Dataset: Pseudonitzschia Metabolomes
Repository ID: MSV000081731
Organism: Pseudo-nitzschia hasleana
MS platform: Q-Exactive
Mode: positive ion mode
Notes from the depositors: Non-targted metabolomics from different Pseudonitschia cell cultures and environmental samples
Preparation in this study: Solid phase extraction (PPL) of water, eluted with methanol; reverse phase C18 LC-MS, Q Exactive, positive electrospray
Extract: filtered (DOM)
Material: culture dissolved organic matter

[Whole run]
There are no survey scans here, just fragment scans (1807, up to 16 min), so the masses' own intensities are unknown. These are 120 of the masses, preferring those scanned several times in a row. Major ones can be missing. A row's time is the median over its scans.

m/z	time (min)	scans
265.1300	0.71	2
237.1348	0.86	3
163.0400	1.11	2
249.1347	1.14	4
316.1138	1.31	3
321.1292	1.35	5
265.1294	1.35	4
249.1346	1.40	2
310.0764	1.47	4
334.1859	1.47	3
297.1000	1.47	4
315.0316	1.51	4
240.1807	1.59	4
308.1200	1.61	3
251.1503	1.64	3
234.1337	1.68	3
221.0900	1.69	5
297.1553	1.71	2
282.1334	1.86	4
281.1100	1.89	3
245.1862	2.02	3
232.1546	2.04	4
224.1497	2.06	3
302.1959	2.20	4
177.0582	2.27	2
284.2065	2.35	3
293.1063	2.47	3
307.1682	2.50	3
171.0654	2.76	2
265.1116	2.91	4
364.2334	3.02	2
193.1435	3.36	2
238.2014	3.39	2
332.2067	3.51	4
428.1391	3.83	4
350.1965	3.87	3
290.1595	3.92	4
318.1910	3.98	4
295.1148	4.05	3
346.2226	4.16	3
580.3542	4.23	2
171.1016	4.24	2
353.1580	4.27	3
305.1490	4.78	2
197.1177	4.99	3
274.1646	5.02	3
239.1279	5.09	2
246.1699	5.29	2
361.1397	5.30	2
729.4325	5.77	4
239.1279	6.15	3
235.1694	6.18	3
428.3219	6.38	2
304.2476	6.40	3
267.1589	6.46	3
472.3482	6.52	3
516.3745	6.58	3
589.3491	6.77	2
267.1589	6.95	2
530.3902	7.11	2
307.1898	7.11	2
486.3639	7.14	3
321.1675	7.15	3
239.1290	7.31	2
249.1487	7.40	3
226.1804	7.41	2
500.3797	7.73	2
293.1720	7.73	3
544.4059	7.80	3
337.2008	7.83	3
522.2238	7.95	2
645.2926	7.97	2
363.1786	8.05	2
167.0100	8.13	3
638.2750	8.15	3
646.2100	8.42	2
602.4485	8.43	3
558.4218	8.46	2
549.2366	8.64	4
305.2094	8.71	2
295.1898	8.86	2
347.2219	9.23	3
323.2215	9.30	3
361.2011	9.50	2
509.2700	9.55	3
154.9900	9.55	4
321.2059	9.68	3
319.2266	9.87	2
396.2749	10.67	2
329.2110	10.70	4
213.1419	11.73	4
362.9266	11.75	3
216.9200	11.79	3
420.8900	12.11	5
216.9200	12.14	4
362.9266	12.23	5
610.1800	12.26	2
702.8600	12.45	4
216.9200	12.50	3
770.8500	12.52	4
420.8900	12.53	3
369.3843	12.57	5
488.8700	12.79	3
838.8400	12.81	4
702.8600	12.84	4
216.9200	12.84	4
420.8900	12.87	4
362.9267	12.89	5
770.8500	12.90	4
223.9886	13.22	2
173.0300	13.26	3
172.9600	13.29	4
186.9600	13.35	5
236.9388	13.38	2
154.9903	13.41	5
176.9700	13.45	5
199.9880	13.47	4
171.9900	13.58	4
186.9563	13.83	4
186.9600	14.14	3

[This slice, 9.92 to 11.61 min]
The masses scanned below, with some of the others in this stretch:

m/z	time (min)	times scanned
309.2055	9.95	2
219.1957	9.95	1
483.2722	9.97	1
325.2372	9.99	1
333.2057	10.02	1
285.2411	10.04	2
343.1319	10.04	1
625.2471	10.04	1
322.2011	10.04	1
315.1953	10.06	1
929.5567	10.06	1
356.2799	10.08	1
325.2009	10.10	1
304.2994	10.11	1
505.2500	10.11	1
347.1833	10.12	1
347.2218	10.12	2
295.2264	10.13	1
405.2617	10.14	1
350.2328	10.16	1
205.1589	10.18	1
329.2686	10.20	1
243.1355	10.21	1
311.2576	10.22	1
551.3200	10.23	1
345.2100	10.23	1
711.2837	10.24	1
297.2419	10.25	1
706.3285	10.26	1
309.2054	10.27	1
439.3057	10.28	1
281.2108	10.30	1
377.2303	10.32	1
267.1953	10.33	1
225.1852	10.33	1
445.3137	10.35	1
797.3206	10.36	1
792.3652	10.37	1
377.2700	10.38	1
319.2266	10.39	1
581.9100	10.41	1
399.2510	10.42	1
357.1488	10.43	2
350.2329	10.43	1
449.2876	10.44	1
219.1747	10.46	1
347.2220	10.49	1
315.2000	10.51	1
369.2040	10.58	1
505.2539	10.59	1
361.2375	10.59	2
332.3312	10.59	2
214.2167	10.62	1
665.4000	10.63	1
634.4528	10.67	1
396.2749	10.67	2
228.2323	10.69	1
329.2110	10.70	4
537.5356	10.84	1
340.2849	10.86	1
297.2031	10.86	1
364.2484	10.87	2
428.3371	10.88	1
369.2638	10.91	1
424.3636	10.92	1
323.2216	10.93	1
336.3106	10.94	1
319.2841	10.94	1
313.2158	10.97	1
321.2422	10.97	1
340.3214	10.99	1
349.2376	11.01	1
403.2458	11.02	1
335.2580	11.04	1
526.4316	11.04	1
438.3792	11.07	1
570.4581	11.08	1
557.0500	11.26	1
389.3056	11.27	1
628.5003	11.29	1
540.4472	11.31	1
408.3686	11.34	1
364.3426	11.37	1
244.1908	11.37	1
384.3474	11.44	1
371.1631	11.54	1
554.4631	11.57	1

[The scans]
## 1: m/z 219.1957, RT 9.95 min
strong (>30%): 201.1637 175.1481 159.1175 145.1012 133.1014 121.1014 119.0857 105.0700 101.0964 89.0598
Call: Ion C12H27O3+, likely [M+H]+ of C12H26O3; structure open.

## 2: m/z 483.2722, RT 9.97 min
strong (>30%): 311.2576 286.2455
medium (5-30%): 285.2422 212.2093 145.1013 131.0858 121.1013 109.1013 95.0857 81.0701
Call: Ion C22H44O9P+, likely [M+H]+ of C22H43O9P; structure open. Confidence 0.93. Likely class: Glycerophospholipids.
Peak assignments: m/z 81.0701 C6H9+ | m/z 95.0857 C7H11+ | m/z 109.1013 C8H13+ | m/z 121.1013 C9H13+ | m/z 131.0858 C10H11+ | m/z 145.1013 C11H13+ | m/z 285.2422 C17H33O3+ | m/z 311.2576 C19H35O3+

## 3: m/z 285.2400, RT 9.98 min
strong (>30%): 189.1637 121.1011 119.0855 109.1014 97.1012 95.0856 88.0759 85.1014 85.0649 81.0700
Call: Fragments with one fitting formula: 85.1014 C6H13+, 85.0649 C5H9O+, 81.0700 C6H9+.

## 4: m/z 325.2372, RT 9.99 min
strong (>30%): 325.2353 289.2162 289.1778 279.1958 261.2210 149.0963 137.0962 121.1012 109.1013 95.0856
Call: Neutral losses: 2 H2O to 289.2162, C2H6O to 279.1958, CH2O2 + H2O to 261.2210. Fragments with one fitting formula: 149.0963 C10H13O+, 137.0962 C9H13O+, 121.1012 C9H13+, 109.1013 C8H13+, 95.0856 C7H11+.

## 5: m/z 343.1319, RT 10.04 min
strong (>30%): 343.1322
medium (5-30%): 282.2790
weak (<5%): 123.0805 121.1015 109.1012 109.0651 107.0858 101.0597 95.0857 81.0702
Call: Fragments with one fitting formula: 123.0805 C8H11O+, 121.1015 C9H13+, 109.1012 C8H13+, 109.0651 C7H9O+, 107.0858 C8H11+, 101.0597 C5H9O2+, 95.0857 C7H11+, 81.0702 C6H9+.

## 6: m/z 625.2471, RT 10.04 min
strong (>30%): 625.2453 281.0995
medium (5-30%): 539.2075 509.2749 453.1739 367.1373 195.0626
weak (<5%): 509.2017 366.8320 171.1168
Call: [M+Na]+ of C28H42O14; best candidate, uncertain: CC1CC(=O)OC(C)CC(=O)OC(C)CC(=O)OC(C)CC(=O)OC(C)CC(=O)OC(C)CC(=O)OC(C)CC(=O)O1. Confidence 0.57. Likely class: Carboxylic acids and derivatives.
Ranked candidates for C28H42O14 [M+Na]+: 0.57 CC1CC(=O)OC(C)CC(=O)OC(C)CC(=O)OC(C)CC(=O)OC(C)CC(=O)OC(C)CC(=O)OC(C)CC(=O)O1 | 0.06 CCC1OC(=O)C(CC)OC(=O)C(CC)OC(=O)C(CC)OC(=O)C(CC)OC(=O)C(CC)OC(=O)C(CC)OC1=O | 0.37 none of these
Peak assignments: m/z 171.1168 C13H15+ | m/z 195.0626 C8H12NaO4+ | m/z 281.0995 C12H18NaO6+ | m/z 367.1373 C16H24NaO8+ | m/z 453.1739 C20H30NaO10+ | m/z 625.2453 precursor

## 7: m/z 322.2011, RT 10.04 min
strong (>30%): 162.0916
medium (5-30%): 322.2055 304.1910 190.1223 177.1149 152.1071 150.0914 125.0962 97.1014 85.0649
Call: Composition C18H28NO4+; not identified further. Confidence 0.99.
Peak assignments: m/z 85.0649 C5H9O+ | m/z 97.1014 C7H13+ | m/z 125.0962 C8H13O+ | m/z 150.0914 C9H12NO+ | m/z 152.1071 C9H14NO+ | m/z 162.0916 C10H12NO+ | m/z 190.1223 C12H16NO+ | m/z 304.1910 C18H26NO3+ loss of H2O

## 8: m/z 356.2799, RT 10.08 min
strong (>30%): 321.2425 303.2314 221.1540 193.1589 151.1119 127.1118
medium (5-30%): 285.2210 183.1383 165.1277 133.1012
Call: Ion C20H38NO4+, likely [M+NH4]+ of C20H34O4; structure open. Confidence 0.99.
Peak assignments: m/z 127.1118 C8H15O+ | m/z 133.1012 C10H13+ | m/z 151.1119 C10H15O+ | m/z 165.1277 C11H17O+ | m/z 183.1383 C11H19O2+ | m/z 193.1589 C13H21O+ | m/z 285.2210 C20H29O+ | m/z 303.2314 C20H31O2+ loss of 2 H2O + NH3 | m/z 321.2425 C20H33O3+ loss of H2O + NH3

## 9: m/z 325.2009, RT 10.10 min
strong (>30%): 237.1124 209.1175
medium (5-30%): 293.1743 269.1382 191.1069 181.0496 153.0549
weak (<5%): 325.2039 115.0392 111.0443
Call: Ion C18H29O5+, likely [M+H]+ of C18H28O5; structure open. Confidence 0.84.
Peak assignments: m/z 111.0443 C6H7O2+ | m/z 153.0549 C8H9O3+ | m/z 181.0496 C9H9O4+ | m/z 191.1069 C12H15O2+ | m/z 209.1175 C12H17O3+ | m/z 237.1124 C13H17O4+ loss of C5H12O | m/z 269.1382 C14H21O5+ loss of C4H8 | m/z 293.1743 C17H25O4+ loss of CH4O | m/z 325.2039 precursor

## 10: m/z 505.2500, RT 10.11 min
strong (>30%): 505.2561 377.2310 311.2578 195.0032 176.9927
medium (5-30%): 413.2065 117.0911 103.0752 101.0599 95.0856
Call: Fragments with one fitting formula: 117.0911 C6H13O2+, 103.0752 C5H11O2+, 101.0599 C5H9O2+, 95.0856 C7H11+.

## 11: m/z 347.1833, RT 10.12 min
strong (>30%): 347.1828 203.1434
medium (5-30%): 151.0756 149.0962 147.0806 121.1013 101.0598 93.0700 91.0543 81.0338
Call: Comes out with scan 9, and the two masses fit one molecule, C18H28O5, as [M+H]+ there and [M+Na]+ here. So this ion is probably C18H28NaO5+.
Peak assignments: m/z 81.0338 C5H5O+ | m/z 91.0543 C7H7+ | m/z 93.0700 C7H9+ | m/z 101.0598 C5H9O2+ | m/z 121.1013 C9H13+ | m/z 147.0806 C10H11O+ | m/z 149.0962 C10H13O+ | m/z 151.0756 C9H11O2+ | m/z 203.1434 C14H19O+ | m/z 347.1828 precursor

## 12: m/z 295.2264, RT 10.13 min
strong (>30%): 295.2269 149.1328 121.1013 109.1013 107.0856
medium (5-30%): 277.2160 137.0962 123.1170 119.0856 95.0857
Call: Composition C18H31O3+; not identified further. Confidence 1.00.
Peak assignments: m/z 95.0857 C7H11+ | m/z 107.0856 C8H11+ | m/z 109.1013 C8H13+ | m/z 119.0856 C9H11+ | m/z 121.1013 C9H13+ | m/z 123.1170 C9H15+ | m/z 137.0962 C9H13O+ | m/z 149.1328 C11H17+ | m/z 277.2160 C18H29O2+ loss of H2O | m/z 295.2269 precursor

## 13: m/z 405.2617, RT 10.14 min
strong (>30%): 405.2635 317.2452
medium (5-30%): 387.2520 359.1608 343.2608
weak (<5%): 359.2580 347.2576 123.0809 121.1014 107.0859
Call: Ion C22H38NaO5+, likely [M+Na]+ of C22H38O5; structure open. Confidence 0.91.
Peak assignments: m/z 107.0859 C8H11+ | m/z 121.1014 C9H13+ | m/z 123.0809 C8H11O+ | m/z 317.2452 C19H34NaO2+ loss of C3H4O3 | m/z 343.2608 C21H36NaO2+ loss of CH2O3 | m/z 347.2576 C22H35O3+ | m/z 387.2520 C22H36NaO4+ loss of H2O | m/z 405.2635 precursor

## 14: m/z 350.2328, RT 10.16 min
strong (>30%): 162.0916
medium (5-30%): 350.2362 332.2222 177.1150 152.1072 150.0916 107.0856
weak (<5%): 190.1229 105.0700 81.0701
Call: Composition C20H32NO4+; not identified further. Confidence 0.99.
Peak assignments: m/z 81.0701 C6H9+ | m/z 105.0700 C8H9+ | m/z 107.0856 C8H11+ | m/z 150.0916 C9H12NO+ | m/z 152.1072 C9H14NO+ | m/z 162.0916 C10H12NO+ | m/z 190.1229 C12H16NO+ | m/z 332.2222 C20H30NO3+ loss of H2O | m/z 350.2362 precursor

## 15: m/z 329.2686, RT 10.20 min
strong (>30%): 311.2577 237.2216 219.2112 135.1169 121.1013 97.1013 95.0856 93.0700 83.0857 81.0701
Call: Ion C19H37O4+, likely [M+H]+ of C19H36O4; structure open. Confidence 0.99. Likely class: Glycerolipids.
Peak assignments: m/z 81.0701 C6H9+ | m/z 83.0857 C6H11+ | m/z 93.0700 C7H9+ | m/z 95.0856 C7H11+ | m/z 97.1013 C7H13+ | m/z 121.1013 C9H13+ | m/z 135.1169 C10H15+ | m/z 219.2112 C16H27+ | m/z 237.2216 C16H29O+ loss of C3H8O3 | m/z 311.2577 C19H35O3+ loss of H2O

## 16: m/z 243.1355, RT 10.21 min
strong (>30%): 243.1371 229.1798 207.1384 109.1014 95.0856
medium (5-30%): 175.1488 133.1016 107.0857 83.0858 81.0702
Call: Composition C14H20NaO2+; not identified further. Another ion of the same compound would help confirm this. Confidence 0.94.
Peak assignments: m/z 81.0702 C6H9+ | m/z 83.0858 C6H11+ | m/z 95.0856 C7H11+ | m/z 107.0857 C8H11+ | m/z 109.1014 C8H13+ | m/z 133.1016 C10H13+ | m/z 175.1488 C13H19+ loss of CHNaO2 | m/z 207.1384 C13H19O2+ loss of CHNa | m/z 243.1371 precursor

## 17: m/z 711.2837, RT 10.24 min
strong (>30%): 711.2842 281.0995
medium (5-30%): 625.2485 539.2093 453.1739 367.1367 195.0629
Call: Composition C32H48NaO16+; not identified further. Confidence 0.99.
Peak assignments: m/z 195.0629 C8H12NaO4+ | m/z 281.0995 C12H18NaO6+ | m/z 367.1367 C16H24NaO8+ | m/z 453.1739 C20H30NaO10+ | m/z 539.2093 C24H36NaO12+ | m/z 711.2842 precursor

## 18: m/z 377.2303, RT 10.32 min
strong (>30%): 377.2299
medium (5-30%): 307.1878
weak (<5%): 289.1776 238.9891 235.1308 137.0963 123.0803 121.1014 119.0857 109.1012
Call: Ion formula probably C20H34NaO5+. Confidence 0.81.
Peak assignments: m/z 109.1012 C8H13+ | m/z 119.0857 C9H11+ | m/z 121.1014 C9H13+ | m/z 123.0803 C8H11O+ | m/z 137.0963 C9H13O+ | m/z 235.1308 C12H20NaO3+ | m/z 289.1776 C16H26NaO3+ loss of C4H8O2 | m/z 307.1878 C16H28NaO4+ loss of C4H6O | m/z 377.2299 precursor

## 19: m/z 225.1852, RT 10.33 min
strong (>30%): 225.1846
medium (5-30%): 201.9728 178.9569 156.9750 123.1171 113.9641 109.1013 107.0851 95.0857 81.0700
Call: Composition C14H25O2+; not identified further. Confidence 0.99.
Peak assignments: m/z 81.0700 C6H9+ | m/z 95.0857 C7H11+ | m/z 107.0851 C8H11+ | m/z 109.1013 C8H13+ | m/z 123.1171 C9H15+ | m/z 225.1846 precursor

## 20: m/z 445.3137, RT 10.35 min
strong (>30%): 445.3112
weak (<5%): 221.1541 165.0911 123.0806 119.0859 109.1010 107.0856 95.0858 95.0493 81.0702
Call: Fragments with one fitting formula: 123.0806 C8H11O+, 119.0859 C9H11+, 109.1010 C8H13+, 107.0856 C8H11+, 95.0858 C7H11+, 95.0493 C6H7O+, 81.0702 C6H9+. Ranked ion formulas (unconfirmed): C22H46NaO7+ 0.09.

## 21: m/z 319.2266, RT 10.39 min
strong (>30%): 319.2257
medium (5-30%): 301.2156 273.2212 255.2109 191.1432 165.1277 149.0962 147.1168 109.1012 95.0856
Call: Composition C20H31O3+; not identified further. Confidence 1.00. Likely class: Prenol lipids.
Peak assignments: m/z 95.0856 C7H11+ | m/z 109.1012 C8H13+ | m/z 147.1168 C11H15+ | m/z 149.0962 C10H13O+ | m/z 165.1277 C11H17O+ | m/z 191.1432 C13H19O+ | m/z 255.2109 C19H27+ loss of CH2O2 + H2O | m/z 273.2212 C19H29O+ loss of CH2O2 | m/z 301.2156 C20H29O2+ loss of H2O | m/z 319.2257 precursor

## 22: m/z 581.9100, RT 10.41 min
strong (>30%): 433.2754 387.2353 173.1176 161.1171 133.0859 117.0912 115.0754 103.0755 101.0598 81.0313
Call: Fragments with one fitting formula: 173.1176 C9H17O3+, 161.1171 C8H17O3+, 133.0859 C6H13O3+, 117.0912 C6H13O2+, 115.0754 C6H11O2+, 103.0755 C5H11O2+, 101.0598 C5H9O2+. Commonly read as 133.0859 (polyethylene glycol unit), though other structures fit.

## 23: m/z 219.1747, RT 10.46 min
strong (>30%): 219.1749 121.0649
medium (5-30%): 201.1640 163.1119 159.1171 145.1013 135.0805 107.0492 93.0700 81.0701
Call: Composition C15H23O+; not identified further. Confidence 1.00.
Peak assignments: m/z 81.0701 C6H9+ | m/z 93.0700 C7H9+ | m/z 107.0492 C7H7O+ | m/z 121.0649 C8H9O+ loss of C7H14 | m/z 135.0805 C9H11O+ loss of C6H12 | m/z 145.1013 C11H13+ loss of C4H10O | m/z 159.1171 C12H15+ loss of C3H8O | m/z 163.1119 C11H15O+ loss of C4H8 | m/z 201.1640 C15H21+ loss of H2O | m/z 219.1749 precursor

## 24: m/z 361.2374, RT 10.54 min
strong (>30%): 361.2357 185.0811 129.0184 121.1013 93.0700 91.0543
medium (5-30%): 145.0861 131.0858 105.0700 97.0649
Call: Composition C22H33O4+; not identified further. Confidence 1.00.
Peak assignments: m/z 91.0543 C7H7+ | m/z 93.0700 C7H9+ | m/z 97.0649 C6H9O+ | m/z 105.0700 C8H9+ | m/z 121.1013 C9H13+ | m/z 129.0184 C5H5O4+ | m/z 131.0858 C10H11+ | m/z 145.0861 C7H13O3+ | m/z 185.0811 C9H13O4+ | m/z 361.2357 precursor

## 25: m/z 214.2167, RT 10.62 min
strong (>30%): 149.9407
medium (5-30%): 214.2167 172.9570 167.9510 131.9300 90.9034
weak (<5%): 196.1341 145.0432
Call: Reads as inorganic or metal-containing ion. Confidence 0.80.

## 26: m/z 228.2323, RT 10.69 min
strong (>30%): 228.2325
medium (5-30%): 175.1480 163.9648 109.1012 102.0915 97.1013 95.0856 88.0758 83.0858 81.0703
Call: Ion C14H30NO+, likely [M+H]+ of C14H29NO; structure open. Confidence 0.94.
Ranked candidates for C14H29NO [M+H]+: 0.17 Tetradecanamide, CCCCCCCCCCCCCC(N)=O | 0.04 NN-Dimethyllauramide, CCCCCCCCCCCC(=O)N(C)C | 0.79 none of these
Peak assignments: m/z 81.0703 C6H9+ | m/z 83.0858 C6H11+ | m/z 88.0758 C4H10NO+ | m/z 95.0856 C7H11+ | m/z 97.1013 C7H13+ | m/z 102.0915 C5H12NO+ | m/z 109.1012 C8H13+ | m/z 228.2325 precursor

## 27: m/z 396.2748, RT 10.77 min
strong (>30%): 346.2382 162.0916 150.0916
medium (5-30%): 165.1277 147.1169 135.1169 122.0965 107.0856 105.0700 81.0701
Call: Ion C22H38NO5+, likely [M+H]+ of C22H37NO5; structure open. Confidence 0.96.
Peak assignments: m/z 81.0701 C6H9+ | m/z 105.0700 C8H9+ | m/z 107.0856 C8H11+ | m/z 122.0965 C8H12N+ | m/z 135.1169 C10H15+ | m/z 147.1169 C11H15+ | m/z 150.0916 C9H12NO+ | m/z 162.0916 C10H12NO+ | m/z 165.1277 C11H17O+ | m/z 346.2382 C21H32NO3+

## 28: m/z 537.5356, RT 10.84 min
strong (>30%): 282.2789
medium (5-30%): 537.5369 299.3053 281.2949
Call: Ion C34H69N2O2+, likely [M+H]+ of C34H68N2O2; structure open. Confidence 0.99. Likely class: Fatty Acyls.
Ranked candidates for C34H68N2O2 [M+H]+: 0.52 N-[2-(hexadecanoylamino)ethyl]hexadecanamide, CCCCCCCCCCCCCCCC(=O)NCCNC(=O)CCCCCCCCCCCCCCC | 0.04 2-hexyl-N-[2-(2-hexyldecanoylamino)ethyl]decanamide, CCCCCCCCC(CCCCCC)C(=O)NCCNC(=O)C(CCCCCC)CCCCCCCC | 0.44 none of these
Peak assignments: m/z 281.2949 C18H37N2+ | m/z 282.2789 C18H36NO+ | m/z 299.3053 C18H39N2O+ | m/z 537.5369 precursor

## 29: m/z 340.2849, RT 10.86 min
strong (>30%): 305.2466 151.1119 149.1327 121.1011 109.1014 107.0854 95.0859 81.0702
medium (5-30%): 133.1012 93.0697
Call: Ion C20H38NO3+, likely [M+NH4]+ of C20H34O3; structure open. Confidence 0.99.
Peak assignments: m/z 81.0702 C6H9+ | m/z 93.0697 C7H9+ | m/z 95.0859 C7H11+ | m/z 107.0854 C8H11+ | m/z 109.1014 C8H13+ | m/z 121.1011 C9H13+ | m/z 133.1012 C10H13+ | m/z 149.1327 C11H17+ | m/z 151.1119 C10H15O+

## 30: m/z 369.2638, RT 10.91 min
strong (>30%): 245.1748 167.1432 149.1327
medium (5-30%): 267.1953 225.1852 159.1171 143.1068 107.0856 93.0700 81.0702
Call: Composition C21H37O5+; not identified further. Confidence 0.97.
Peak assignments: m/z 81.0702 C6H9+ | m/z 93.0700 C7H9+ | m/z 107.0856 C8H11+ | m/z 143.1068 C8H15O2+ | m/z 149.1327 C11H17+ | m/z 159.1171 C12H15+ | m/z 167.1432 C11H19O+ | m/z 225.1852 C14H25O2+ | m/z 245.1748 C13H25O4+ | m/z 267.1953 C16H27O3+

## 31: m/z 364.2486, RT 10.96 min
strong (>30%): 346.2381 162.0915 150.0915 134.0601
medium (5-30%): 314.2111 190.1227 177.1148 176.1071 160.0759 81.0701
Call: Composition C21H34NO4+; not identified further. Confidence 1.00.
Peak assignments: m/z 81.0701 C6H9+ | m/z 134.0601 C8H8NO+ | m/z 150.0915 C9H12NO+ | m/z 160.0759 C10H10NO+ | m/z 162.0915 C10H12NO+ | m/z 176.1071 C11H14NO+ | m/z 190.1227 C12H16NO+ | m/z 314.2111 C20H28NO2+ | m/z 346.2381 C21H32NO3+ loss of H2O

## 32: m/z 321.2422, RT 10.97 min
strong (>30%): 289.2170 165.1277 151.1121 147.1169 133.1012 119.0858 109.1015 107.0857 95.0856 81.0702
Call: Ion C20H33O3+, likely [M+H]+ of C20H32O3; structure open. Confidence 0.84.
Peak assignments: m/z 81.0702 C6H9+ | m/z 95.0856 C7H11+ | m/z 107.0857 C8H11+ | m/z 109.1015 C8H13+ | m/z 119.0858 C9H11+ | m/z 133.1012 C10H13+ | m/z 147.1169 C11H15+ | m/z 151.1121 C10H15O+ | m/z 165.1277 C11H17O+ | m/z 289.2170 C19H29O2+ loss of CH4O

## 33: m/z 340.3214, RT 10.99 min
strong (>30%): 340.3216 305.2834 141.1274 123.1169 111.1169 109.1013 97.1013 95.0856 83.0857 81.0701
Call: Composition C21H42NO2+; not identified further. Confidence 0.99.
Peak assignments: m/z 81.0701 C6H9+ | m/z 83.0857 C6H11+ | m/z 95.0856 C7H11+ | m/z 97.1013 C7H13+ | m/z 109.1013 C8H13+ | m/z 111.1169 C8H15+ | m/z 123.1169 C9H15+ | m/z 141.1274 C9H17O+ | m/z 305.2834 C21H37O+ loss of H2O + NH3 | m/z 340.3216 precursor

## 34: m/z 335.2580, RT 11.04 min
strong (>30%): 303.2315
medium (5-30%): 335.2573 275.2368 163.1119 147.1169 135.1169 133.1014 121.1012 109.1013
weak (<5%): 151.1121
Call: Ion C21H35O3+, likely [M+H]+ of C21H34O3; structure open. Confidence 0.90.
Peak assignments: m/z 109.1013 C8H13+ | m/z 121.1012 C9H13+ | m/z 133.1014 C10H13+ | m/z 135.1169 C10H15+ | m/z 147.1169 C11H15+ | m/z 151.1121 C10H15O+ | m/z 163.1119 C11H15O+ | m/z 275.2368 C19H31O+ loss of C2H4O2 | m/z 303.2315 C20H31O2+ loss of CH4O | m/z 335.2573 precursor

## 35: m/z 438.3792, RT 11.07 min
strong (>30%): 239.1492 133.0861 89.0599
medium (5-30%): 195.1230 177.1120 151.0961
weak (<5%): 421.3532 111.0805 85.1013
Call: Ion C23H52NO6+, likely [M+NH4]+ of C23H48O6; structure open. Confidence 0.95. Likely class: Organooxygen compounds.
Ranked candidates for C23H48O6 [M+NH4]+: 0.22 2-[2-[2-[2-(2-tridecoxyethoxy)ethoxy]ethoxy]ethoxy]ethanol, CCCCCCCCCCCCCOCCOCCOCCOCCOCCO | 0.05 CCCCCCCCCCCC(C)OCCOCCOCCOCCOCCO (in silico) | 0.73 none of these
Peak assignments: m/z 151.0961 C6H15O4+ | m/z 195.1230 C8H19O5+ | m/z 239.1492 C10H23O6+

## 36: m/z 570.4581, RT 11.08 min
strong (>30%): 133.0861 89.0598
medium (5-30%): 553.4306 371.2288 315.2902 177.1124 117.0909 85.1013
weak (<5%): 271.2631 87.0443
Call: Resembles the [M+NH4]+ spectrum of Polidocanol (CCCCCCCCCCCCOCCOCCOCCOCCOCCOCCOCCOCCOCCO, m/z 600.4681); the precursor differs by -CH2O. 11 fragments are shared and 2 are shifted. Ion C29H64NO9+, neutral C29H60O9. Treat the relationship as a lead only.
Peak assignments: m/z 85.1013 C6H13+ | m/z 87.0443 C4H7O2+ | m/z 89.0598 C4H9O2+ | m/z 117.0909 C6H13O2+ | m/z 133.0861 C6H13O3+ | m/z 177.1124 C8H17O4+ | m/z 271.2631 C17H35O2+ | m/z 371.2288 C16H35O9+ | m/z 553.4306 C29H61O9+ loss of NH3

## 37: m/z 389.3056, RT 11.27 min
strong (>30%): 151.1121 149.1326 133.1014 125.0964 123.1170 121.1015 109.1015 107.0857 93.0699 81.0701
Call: Composition C25H41O3+; not identified further. Confidence 1.00.
Peak assignments: m/z 81.0701 C6H9+ | m/z 93.0699 C7H9+ | m/z 107.0857 C8H11+ | m/z 109.1015 C8H13+ | m/z 121.1015 C9H13+ | m/z 123.1170 C9H15+ | m/z 125.0964 C8H13O+ | m/z 133.1014 C10H13+ | m/z 149.1326 C11H17+ | m/z 151.1121 C10H15O+

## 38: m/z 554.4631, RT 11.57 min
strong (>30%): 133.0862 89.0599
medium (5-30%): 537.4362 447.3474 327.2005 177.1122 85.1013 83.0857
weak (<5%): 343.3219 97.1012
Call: Ion C29H64NO8+, likely [M+NH4]+ of C29H60O8; structure open. Confidence 0.97. Likely class: Organooxygen compounds.
Ranked candidates for C29H60O8 [M+NH4]+: 0.48 CCCCCCCCCCCCCCCOCCOCCOCCOCCOCCOCCOCCO | 0.52 none of these
Peak assignments: m/z 83.0857 C6H11+ | m/z 85.1013 C6H13+ | m/z 97.1012 C7H13+ | m/z 327.2005 C14H31O8+ | m/z 537.4362 C29H61O8+ loss of NH3

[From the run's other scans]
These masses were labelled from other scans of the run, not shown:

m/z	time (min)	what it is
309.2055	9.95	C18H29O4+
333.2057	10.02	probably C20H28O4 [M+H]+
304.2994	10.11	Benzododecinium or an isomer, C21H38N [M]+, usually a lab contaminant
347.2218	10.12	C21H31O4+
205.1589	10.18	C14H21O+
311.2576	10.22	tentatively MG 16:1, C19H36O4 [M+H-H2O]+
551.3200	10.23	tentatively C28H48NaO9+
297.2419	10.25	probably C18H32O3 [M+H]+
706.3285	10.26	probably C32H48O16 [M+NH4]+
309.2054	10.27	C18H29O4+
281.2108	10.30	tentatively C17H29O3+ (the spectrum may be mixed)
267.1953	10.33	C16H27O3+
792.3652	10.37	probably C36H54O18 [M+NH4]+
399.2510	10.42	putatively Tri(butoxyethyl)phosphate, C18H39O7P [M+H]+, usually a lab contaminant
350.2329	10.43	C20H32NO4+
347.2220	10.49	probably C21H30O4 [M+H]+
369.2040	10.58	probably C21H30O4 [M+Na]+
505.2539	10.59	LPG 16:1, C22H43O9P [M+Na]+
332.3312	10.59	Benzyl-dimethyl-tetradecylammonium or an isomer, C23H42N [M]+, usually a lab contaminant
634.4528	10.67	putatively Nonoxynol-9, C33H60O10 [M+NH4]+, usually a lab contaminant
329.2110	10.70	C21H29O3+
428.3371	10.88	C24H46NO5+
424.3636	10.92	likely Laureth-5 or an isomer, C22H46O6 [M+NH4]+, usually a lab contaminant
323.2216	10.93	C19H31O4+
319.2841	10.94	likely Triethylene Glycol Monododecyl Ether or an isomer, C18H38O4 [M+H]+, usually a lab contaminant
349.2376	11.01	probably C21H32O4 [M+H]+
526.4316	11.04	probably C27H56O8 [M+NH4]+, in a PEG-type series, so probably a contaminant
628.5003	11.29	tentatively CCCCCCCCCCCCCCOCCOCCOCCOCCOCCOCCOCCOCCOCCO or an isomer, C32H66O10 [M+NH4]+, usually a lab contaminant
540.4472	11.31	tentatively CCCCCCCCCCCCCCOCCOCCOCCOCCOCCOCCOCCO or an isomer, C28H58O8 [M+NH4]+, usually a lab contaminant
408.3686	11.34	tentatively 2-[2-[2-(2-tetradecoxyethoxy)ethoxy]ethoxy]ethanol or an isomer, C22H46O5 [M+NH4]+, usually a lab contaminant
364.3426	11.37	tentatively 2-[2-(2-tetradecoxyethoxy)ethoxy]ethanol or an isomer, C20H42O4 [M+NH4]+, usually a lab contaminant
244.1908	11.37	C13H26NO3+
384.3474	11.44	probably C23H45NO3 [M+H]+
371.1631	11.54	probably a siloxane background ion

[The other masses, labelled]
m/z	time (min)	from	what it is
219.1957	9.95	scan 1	probably C12H26O3 [M+H]+
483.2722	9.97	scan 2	probably C22H43O9P [M+H]+
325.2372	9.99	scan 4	unknown
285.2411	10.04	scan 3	unknown
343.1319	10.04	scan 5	unknown
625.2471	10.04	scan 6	tentatively CC1CC(=O)OC(C)CC(=O)OC(C)CC(=O)OC(C)CC(=O)OC(C)CC(=O)OC(C)CC(=O)OC(C)CC(=O)O1, C28H42O14 [M+Na]+, usually a lab contaminant
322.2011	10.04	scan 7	C18H28NO4+
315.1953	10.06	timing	probably [M+H-H2O]+ of the molecule that gives 333.2057 (C20H28O4)
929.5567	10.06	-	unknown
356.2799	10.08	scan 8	probably C20H34O4 [M+NH4]+
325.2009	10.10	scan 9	probably C18H28O5 [M+H]+
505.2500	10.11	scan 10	unknown
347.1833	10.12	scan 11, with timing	probably [M+Na]+ of the molecule that gives 325.2009 (C18H28O5)
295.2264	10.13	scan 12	C18H31O3+
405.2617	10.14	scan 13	probably C22H38O5 [M+Na]+
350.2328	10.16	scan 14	C20H32NO4+
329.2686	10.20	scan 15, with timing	probably [M+H]+ of the molecule that gives 311.2576 (tentatively MG 16:1)
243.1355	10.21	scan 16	probably C14H20NaO2+
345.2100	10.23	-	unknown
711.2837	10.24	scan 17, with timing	probably [M+Na]+ of the molecule that gives 706.3285 (C32H48O16)
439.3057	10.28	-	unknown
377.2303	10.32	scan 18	tentatively C20H34NaO5+
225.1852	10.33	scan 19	C14H25O2+
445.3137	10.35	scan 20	unknown
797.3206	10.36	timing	probably [M+Na]+ of the molecule that gives 792.3652 (C36H54O18)
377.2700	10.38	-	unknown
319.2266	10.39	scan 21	C20H31O3+
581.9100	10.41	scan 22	unknown
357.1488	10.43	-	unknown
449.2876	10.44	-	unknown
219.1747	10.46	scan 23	C15H23O+
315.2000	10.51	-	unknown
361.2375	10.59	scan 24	C22H33O4+
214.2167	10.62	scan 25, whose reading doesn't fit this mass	unknown
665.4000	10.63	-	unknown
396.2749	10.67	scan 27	probably C22H37NO5 [M+H]+
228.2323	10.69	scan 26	probably C14H29NO [M+H]+
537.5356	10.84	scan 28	probably C34H68N2O2 [M+H]+
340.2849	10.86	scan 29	probably C20H34O3 [M+NH4]+
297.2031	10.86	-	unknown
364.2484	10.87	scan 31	C21H34NO4+
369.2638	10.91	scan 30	C21H37O5+
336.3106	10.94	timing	probably [M+NH4]+ of the molecule that gives 319.2841 (likely Triethylene Glycol Monododecyl Ether or an isomer), usually a lab contaminant
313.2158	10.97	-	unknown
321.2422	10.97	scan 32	probably C20H32O3 [M+H]+
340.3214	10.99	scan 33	C21H42NO2+
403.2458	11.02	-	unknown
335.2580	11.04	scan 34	probably C21H34O3 [M+H]+
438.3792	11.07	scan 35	probably C23H48O6 [M+NH4]+, in a PEG-type series, so probably a contaminant
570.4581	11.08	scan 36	probably C29H60O9 [M+NH4]+, in a PEG-type series, so probably a contaminant
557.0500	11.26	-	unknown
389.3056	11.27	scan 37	C25H41O3+
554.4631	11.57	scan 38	probably C29H60O8 [M+NH4]+

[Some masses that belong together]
- At 10.02 min, 2 masses probably come from one molecule, C20H28O4: 333.2057 [M+H]+ and 315.1953 [M+H-H2O]+.
- At 10.10 min, 2 masses probably come from one molecule, C18H28O5: 325.2009 [M+H]+ and 347.1833 [M+Na]+.
- At 10.22 min, 2 masses probably come from one molecule, tentatively MG 16:1 (C19H36O4): 311.2576 [M+H-H2O]+ and 329.2686 [M+H]+.
- At 10.26 min, 2 masses probably come from one molecule, C32H48O16: 706.3285 [M+NH4]+ and 711.2837 [M+Na]+.
- At 10.37 min, 2 masses probably come from one molecule, C36H54O18: 792.3652 [M+NH4]+ and 797.3206 [M+Na]+.
- At 10.94 min, 2 masses probably come from one molecule, likely Triethylene Glycol Monododecyl Ether or an isomer (C18H38O4), usually a lab contaminant: 319.2841 [M+H]+ and 336.3106 [M+NH4]+.